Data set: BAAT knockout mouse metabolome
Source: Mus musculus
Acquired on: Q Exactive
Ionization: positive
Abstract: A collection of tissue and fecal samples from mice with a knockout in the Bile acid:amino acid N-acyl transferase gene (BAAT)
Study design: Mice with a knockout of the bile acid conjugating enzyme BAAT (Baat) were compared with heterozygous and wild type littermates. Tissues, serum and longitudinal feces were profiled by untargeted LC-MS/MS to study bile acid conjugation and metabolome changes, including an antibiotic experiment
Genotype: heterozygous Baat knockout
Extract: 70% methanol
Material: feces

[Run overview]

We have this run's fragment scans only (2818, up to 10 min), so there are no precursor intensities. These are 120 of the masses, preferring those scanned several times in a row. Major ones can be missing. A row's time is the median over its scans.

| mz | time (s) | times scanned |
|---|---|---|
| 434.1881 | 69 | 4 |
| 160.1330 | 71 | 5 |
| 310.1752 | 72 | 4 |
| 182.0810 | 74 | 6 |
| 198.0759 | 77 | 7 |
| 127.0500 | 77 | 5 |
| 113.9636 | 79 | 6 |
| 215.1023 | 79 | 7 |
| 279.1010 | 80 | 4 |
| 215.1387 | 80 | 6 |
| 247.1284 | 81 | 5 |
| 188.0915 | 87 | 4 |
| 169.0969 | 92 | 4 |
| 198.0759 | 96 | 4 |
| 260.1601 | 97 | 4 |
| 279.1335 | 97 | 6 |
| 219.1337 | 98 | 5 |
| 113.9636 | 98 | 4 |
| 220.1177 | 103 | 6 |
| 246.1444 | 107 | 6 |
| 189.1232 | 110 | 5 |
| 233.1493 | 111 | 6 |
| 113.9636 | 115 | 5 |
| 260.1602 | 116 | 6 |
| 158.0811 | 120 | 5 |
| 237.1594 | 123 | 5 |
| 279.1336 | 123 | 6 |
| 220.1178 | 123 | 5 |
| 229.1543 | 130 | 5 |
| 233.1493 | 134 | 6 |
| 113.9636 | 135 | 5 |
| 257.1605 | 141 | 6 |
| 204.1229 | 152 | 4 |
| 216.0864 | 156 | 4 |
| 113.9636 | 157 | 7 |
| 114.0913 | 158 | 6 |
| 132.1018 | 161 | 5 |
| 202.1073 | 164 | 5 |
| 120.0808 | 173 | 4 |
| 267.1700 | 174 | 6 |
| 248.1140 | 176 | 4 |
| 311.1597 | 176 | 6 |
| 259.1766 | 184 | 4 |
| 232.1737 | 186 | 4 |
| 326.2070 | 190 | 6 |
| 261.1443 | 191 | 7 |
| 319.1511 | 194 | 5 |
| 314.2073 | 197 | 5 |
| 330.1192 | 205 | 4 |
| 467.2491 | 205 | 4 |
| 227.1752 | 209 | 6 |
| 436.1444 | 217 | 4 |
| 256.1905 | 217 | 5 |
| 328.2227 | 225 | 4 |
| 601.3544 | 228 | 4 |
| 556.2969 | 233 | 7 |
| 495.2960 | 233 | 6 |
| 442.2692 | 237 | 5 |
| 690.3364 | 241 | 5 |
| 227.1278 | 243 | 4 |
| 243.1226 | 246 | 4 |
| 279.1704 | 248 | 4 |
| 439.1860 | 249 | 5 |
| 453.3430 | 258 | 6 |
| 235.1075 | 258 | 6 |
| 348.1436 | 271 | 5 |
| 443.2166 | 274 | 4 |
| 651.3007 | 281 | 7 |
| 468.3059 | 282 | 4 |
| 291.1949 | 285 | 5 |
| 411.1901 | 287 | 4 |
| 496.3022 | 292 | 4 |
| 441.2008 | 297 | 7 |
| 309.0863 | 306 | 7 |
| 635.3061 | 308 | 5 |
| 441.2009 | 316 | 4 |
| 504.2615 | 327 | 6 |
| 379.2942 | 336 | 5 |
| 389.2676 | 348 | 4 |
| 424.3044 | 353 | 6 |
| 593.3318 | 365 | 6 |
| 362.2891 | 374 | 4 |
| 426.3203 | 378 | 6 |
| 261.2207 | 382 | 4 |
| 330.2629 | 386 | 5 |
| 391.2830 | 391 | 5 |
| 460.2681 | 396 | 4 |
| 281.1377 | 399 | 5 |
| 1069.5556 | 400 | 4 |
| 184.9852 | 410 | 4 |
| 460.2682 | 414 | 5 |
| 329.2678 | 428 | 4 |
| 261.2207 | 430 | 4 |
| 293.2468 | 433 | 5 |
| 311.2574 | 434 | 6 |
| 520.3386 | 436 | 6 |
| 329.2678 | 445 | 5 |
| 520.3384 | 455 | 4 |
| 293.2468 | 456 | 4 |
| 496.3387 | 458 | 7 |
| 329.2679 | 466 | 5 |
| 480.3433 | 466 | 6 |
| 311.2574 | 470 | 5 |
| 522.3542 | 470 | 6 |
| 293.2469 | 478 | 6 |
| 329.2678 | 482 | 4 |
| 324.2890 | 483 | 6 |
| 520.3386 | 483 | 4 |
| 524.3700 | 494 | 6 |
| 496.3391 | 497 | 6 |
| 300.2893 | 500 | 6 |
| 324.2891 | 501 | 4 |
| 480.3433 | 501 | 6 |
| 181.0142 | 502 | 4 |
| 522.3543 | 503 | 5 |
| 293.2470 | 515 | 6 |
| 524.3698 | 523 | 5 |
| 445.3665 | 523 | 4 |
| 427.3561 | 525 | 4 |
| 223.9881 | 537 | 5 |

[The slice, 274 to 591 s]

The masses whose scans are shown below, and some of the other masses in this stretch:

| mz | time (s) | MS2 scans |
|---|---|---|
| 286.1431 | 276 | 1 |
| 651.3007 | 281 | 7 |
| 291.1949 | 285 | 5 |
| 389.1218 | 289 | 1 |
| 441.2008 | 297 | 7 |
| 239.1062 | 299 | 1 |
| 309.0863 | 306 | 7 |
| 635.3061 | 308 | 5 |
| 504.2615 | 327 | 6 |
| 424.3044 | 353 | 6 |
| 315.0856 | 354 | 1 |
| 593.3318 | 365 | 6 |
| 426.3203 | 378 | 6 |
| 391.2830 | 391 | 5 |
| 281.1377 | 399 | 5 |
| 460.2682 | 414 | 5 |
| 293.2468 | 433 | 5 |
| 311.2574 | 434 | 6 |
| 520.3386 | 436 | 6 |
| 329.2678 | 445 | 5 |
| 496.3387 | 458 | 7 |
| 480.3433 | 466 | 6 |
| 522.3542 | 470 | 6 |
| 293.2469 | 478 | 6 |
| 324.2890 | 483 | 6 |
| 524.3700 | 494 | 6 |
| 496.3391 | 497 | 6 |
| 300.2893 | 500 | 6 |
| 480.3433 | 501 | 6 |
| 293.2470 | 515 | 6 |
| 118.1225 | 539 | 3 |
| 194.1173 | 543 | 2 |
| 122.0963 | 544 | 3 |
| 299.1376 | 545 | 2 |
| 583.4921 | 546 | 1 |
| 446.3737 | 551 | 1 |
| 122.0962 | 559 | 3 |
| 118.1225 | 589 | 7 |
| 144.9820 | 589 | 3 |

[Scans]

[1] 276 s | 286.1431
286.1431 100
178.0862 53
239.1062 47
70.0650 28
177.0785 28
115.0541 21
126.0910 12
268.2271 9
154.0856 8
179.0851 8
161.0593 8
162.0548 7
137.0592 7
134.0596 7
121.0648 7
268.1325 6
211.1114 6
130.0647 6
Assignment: Ion C17H20NO3+, likely [M+H]+ of C17H19NO3; structure open.
Chance of each structure for C17H19NO3 [M+H]+: C[N+]1([O-])CCc2cc(O)c(O)cc2C1Cc1ccccc1 (in silico), p=14%; Coclaurine, COc1cc2c(cc1O)C(Cc1ccc(O)cc1)NCC2, p=13%; something else, p=73%
Fragment ions: 286.1431 C17H20NO3+ precursor; 268.1325 C17H18NO2+ loss of H2O; 239.1062 C16H15O2+ loss of CH5NO; 211.1114 C15H15O+ loss of C2H5NO2; 178.0862 C10H12NO2+; 177.0785 C10H11NO2+•; 162.0548 C9H8NO2+; 161.0593 C10H9O2+; 154.0856 C8H12NO2+; 137.0592 C8H9O2+; 134.0596 C8H8NO+; 130.0647 C9H8N+; 126.0910 C7H12NO+; 121.0648 C8H9O+; 115.0541 C9H7+; 70.0650 C4H8N+

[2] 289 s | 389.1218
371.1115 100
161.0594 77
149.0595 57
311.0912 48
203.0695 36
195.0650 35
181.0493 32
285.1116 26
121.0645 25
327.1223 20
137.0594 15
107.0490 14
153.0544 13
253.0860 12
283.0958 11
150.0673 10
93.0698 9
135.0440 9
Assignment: The ion is C20H21O8+.
Fragment ions: 371.1115 C20H19O7+ loss of H2O; 327.1223 C19H19O5+ loss of CH2O3; 311.0912 C18H15O5+ loss of C2H6O3; 285.1116 C17H17O4+; 283.0958 C17H15O4+; 253.0860 C16H13O3+; 203.0695 C12H11O3+; 195.0650 C10H11O4+; 181.0493 C9H9O4+; 161.0594 C10H9O2+; 153.0544 C8H9O3+; 150.0673 C9H10O2+•; 149.0595 C9H9O2+; 137.0594 C8H9O2+; 135.0440 C8H7O2+; 121.0645 C8H9O+; 107.0490 C7H7O+; 93.0698 C7H9+

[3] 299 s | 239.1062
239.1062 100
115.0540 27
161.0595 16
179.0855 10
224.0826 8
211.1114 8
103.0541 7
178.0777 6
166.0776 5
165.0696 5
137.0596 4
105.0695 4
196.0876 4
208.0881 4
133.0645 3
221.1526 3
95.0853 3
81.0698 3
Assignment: The ion is C16H15O2+.
Fragment ions: 239.1062 C16H15O2+ precursor; 224.0826 C15H12O2+•; 211.1114 C15H15O+ loss of CO; 208.0881 C15H12O+•; 196.0876 C14H12O+•; 179.0855 C14H11+ loss of C2H4O2; 178.0777 C14H10+•; 166.0776 C13H10+•; 165.0696 C13H9+ loss of C3H6O2; 161.0595 C10H9O2+ loss of C6H6; 137.0596 C8H9O2+; 133.0645 C9H9O+; 115.0540 C9H7+; 105.0695 C8H9+; 103.0541 C8H7+; 81.0698 C6H9+

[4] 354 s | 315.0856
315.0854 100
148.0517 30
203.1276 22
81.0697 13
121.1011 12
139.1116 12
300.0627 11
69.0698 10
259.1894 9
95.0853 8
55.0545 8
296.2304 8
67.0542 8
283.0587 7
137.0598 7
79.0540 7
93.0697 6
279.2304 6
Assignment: Ion C17H15O6+, likely [M+H]+ of C17H14O6; structure open.
Chance of each structure for C17H14O6 [M+H]+: COc1ccc(C=C2Oc3cc(O)cc(O)c3C2=O)c(OC)c1, p=47%; COc1ccc(C=C2Oc3c(ccc(O)c3O)C2=O)c(OC)c1, p=11%; COc1ccc(OC)c(C=C2Oc3cc(O)cc(O)c3C2=O)c1, p=3%; something else, p=39%
Fragment ions: 315.0854 C17H15O6+ precursor; 300.0627 C16H12O6+•; 283.0587 C16H11O5+ loss of CH4O; 148.0517 C9H8O2+•; 137.0598 C8H9O2+; 93.0697 C7H9+; 81.0697 C6H9+; 79.0540 C6H7+; 69.0698 C5H9+; 67.0542 C5H7+; 55.0545 C4H7+

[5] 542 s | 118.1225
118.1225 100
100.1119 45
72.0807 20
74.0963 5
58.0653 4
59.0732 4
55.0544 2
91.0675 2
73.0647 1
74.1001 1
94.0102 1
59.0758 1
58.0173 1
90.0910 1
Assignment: Likely N,N-Diethylethanolamine, CCN(CC)CCO (C6H15NO, [M+H]+).
Chance of each structure for C6H15NO [M+H]+: N,N-Diethylethanolamine, CCN(CC)CCO, p=89%; something else, p=11%
Fragment ions: 118.1225 C6H16NO+ precursor; 100.1119 C6H14N+ loss of H2O; 74.0963 C4H12N+ loss of C2H4O; 72.0807 C4H10N+ loss of C2H6O; 58.0653 C3H8N+ loss of C3H8O

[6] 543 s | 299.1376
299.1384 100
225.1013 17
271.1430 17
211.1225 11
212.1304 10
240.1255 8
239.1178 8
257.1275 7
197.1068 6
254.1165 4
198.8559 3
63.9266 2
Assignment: Ion C17H19N2O3+, likely [M+H]+ of C17H18N2O3; structure open.
Fragment ions: 299.1384 C17H19N2O3+ precursor; 271.1430 C16H19N2O2+ loss of CO; 257.1275 C15H17N2O2+ loss of C2H2O; 254.1165 C16H16NO2+ loss of CH3NO; 240.1255 C15H16N2O+•; 239.1178 C15H15N2O+ loss of C2H4O2; 225.1013 C14H13N2O+ loss of C3H6O2; 212.1304 C14H16N2+•; 211.1225 C14H15N2+ loss of C3H4O3; 197.1068 C13H13N2+

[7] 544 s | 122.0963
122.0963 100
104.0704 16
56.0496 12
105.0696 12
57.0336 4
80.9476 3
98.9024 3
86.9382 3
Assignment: The ion is C8H12N+.

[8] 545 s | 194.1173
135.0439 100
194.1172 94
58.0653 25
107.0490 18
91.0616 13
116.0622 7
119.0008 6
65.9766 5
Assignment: Tentatively (4-carboxyphenyl)methyl-trimethylazanium, C[N+](C)(C)Cc1ccc(C(=O)O)cc1 (C11H16NO2, [M]+).
Chance of each structure for C11H16NO2 [M]+: (4-carboxyphenyl)methyl-trimethylazanium, C[N+](C)(C)Cc1ccc(C(=O)O)cc1, p=56%; (3-carboxyphenyl)methyl-trimethylazanium, C[N+](C)(C)Cc1cccc(C(=O)O)c1, p=6%; something else, p=38%
Fragment ions: 194.1172 C11H16NO2+ precursor; 135.0439 C8H7O2+ loss of C3H9N; 107.0490 C7H7O+ loss of C4H9NO; 58.0653 C3H8N+

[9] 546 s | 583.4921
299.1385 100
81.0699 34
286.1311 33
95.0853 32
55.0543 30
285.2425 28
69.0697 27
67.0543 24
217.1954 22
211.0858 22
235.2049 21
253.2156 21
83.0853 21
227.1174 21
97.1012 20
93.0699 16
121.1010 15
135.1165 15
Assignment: Low-mass fragments fit 135.1165 C10H15+, 121.1010 C9H13+, 97.1012 C7H13+, 95.0853 C7H11+, 93.0699 C7H9+, 83.0853 C6H11+, 81.0699 C6H9+, 69.0697 C5H9+, 67.0543 C5H7+, 55.0543 C4H7+.

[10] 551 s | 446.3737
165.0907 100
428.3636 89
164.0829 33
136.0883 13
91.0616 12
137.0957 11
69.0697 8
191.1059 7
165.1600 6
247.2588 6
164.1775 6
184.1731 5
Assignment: Candidate ion formulas, none certain: C27H48N3O2+, score 0.90. If right, neutral C27H47N3O2, [M+H]+. Under C27H48N3O2+: peaks explained: 428.3636 C27H46N3O+, 191.1059 C12H15O2+, 165.0907 C10H13O2+, 137.0957 C9H13O+, 69.0697 C5H9+. Losses from the precursor: H2O to 428.3636.

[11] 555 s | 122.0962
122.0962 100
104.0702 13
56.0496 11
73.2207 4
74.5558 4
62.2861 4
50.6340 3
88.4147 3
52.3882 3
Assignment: The ion is C8H12N+. A better scan would help confirm this.

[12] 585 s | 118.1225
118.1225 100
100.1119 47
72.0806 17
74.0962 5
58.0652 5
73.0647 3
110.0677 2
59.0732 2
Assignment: Likely N,N-Diethylethanolamine, CCN(CC)CCO (C6H15NO, [M+H]+).
Chance of each structure for C6H15NO [M+H]+: N,N-Diethylethanolamine, CCN(CC)CCO, p=89%; something else, p=11%
Fragment ions: 118.1225 C6H16NO+ precursor; 100.1119 C6H14N+ loss of H2O; 74.0962 C4H12N+ loss of C2H4O; 73.0647 C4H9O+ loss of C2H7N; 72.0806 C4H10N+ loss of C2H6O; 58.0652 C3H8N+ loss of C3H8O

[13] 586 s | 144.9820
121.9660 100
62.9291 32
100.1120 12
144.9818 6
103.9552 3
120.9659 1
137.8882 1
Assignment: Likely inorganic or metal-containing ion.

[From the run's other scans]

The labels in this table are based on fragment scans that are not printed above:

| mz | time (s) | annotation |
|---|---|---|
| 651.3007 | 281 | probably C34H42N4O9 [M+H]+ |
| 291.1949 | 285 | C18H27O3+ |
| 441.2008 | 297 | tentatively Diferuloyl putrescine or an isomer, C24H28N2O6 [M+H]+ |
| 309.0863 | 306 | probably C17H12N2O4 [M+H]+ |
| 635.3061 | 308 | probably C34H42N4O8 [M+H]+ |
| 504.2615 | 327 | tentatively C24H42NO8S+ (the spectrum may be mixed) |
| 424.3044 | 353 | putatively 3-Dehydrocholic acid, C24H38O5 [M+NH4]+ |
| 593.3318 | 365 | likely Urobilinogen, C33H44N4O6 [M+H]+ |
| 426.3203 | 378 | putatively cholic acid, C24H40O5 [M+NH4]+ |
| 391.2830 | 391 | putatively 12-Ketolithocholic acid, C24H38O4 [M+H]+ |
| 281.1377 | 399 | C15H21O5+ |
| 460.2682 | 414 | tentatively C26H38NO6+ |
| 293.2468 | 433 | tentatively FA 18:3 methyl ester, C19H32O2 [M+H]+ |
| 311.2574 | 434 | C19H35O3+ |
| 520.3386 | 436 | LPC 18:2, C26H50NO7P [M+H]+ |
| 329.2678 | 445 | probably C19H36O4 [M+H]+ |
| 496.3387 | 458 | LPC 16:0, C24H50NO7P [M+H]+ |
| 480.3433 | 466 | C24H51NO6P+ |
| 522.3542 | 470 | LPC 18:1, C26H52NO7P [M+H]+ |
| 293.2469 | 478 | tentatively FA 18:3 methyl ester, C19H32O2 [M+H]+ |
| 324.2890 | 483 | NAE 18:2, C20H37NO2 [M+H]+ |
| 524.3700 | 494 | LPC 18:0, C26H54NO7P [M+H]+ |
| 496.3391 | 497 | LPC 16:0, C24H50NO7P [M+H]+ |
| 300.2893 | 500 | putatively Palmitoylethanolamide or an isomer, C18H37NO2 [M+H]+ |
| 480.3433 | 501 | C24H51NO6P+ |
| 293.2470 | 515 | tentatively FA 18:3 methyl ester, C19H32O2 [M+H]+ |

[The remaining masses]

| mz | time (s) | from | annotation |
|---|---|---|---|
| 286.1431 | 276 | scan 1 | probably C17H19NO3 [M+H]+ |
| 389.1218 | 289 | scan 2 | C20H21O8+ |
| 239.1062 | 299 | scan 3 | C16H15O2+ |
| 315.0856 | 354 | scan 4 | probably C17H14O6 [M+H]+ |
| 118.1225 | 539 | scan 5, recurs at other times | likely N,N-Diethylethanolamine, C6H15NO [M+H]+, usually a lab contaminant (perhaps background, or a peak's tail) |
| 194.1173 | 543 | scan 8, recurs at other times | tentatively (4-carboxyphenyl)methyl-trimethylazanium, C11H16NO2 [M]+, usually a lab contaminant (perhaps background, or a peak's tail) |
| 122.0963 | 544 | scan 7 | probably C8H12N+ |
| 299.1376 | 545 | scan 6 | probably C17H18N2O3 [M+H]+ |
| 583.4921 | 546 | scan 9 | unlabelled |
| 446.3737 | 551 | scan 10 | unlabelled |
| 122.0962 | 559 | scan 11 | probably C8H12N+ |
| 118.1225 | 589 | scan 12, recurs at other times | likely N,N-Diethylethanolamine, C6H15NO [M+H]+, usually a lab contaminant (perhaps background, or a peak's tail) |
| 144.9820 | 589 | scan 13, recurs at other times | probably an inorganic or metal-containing ion (perhaps background, or a peak's tail) |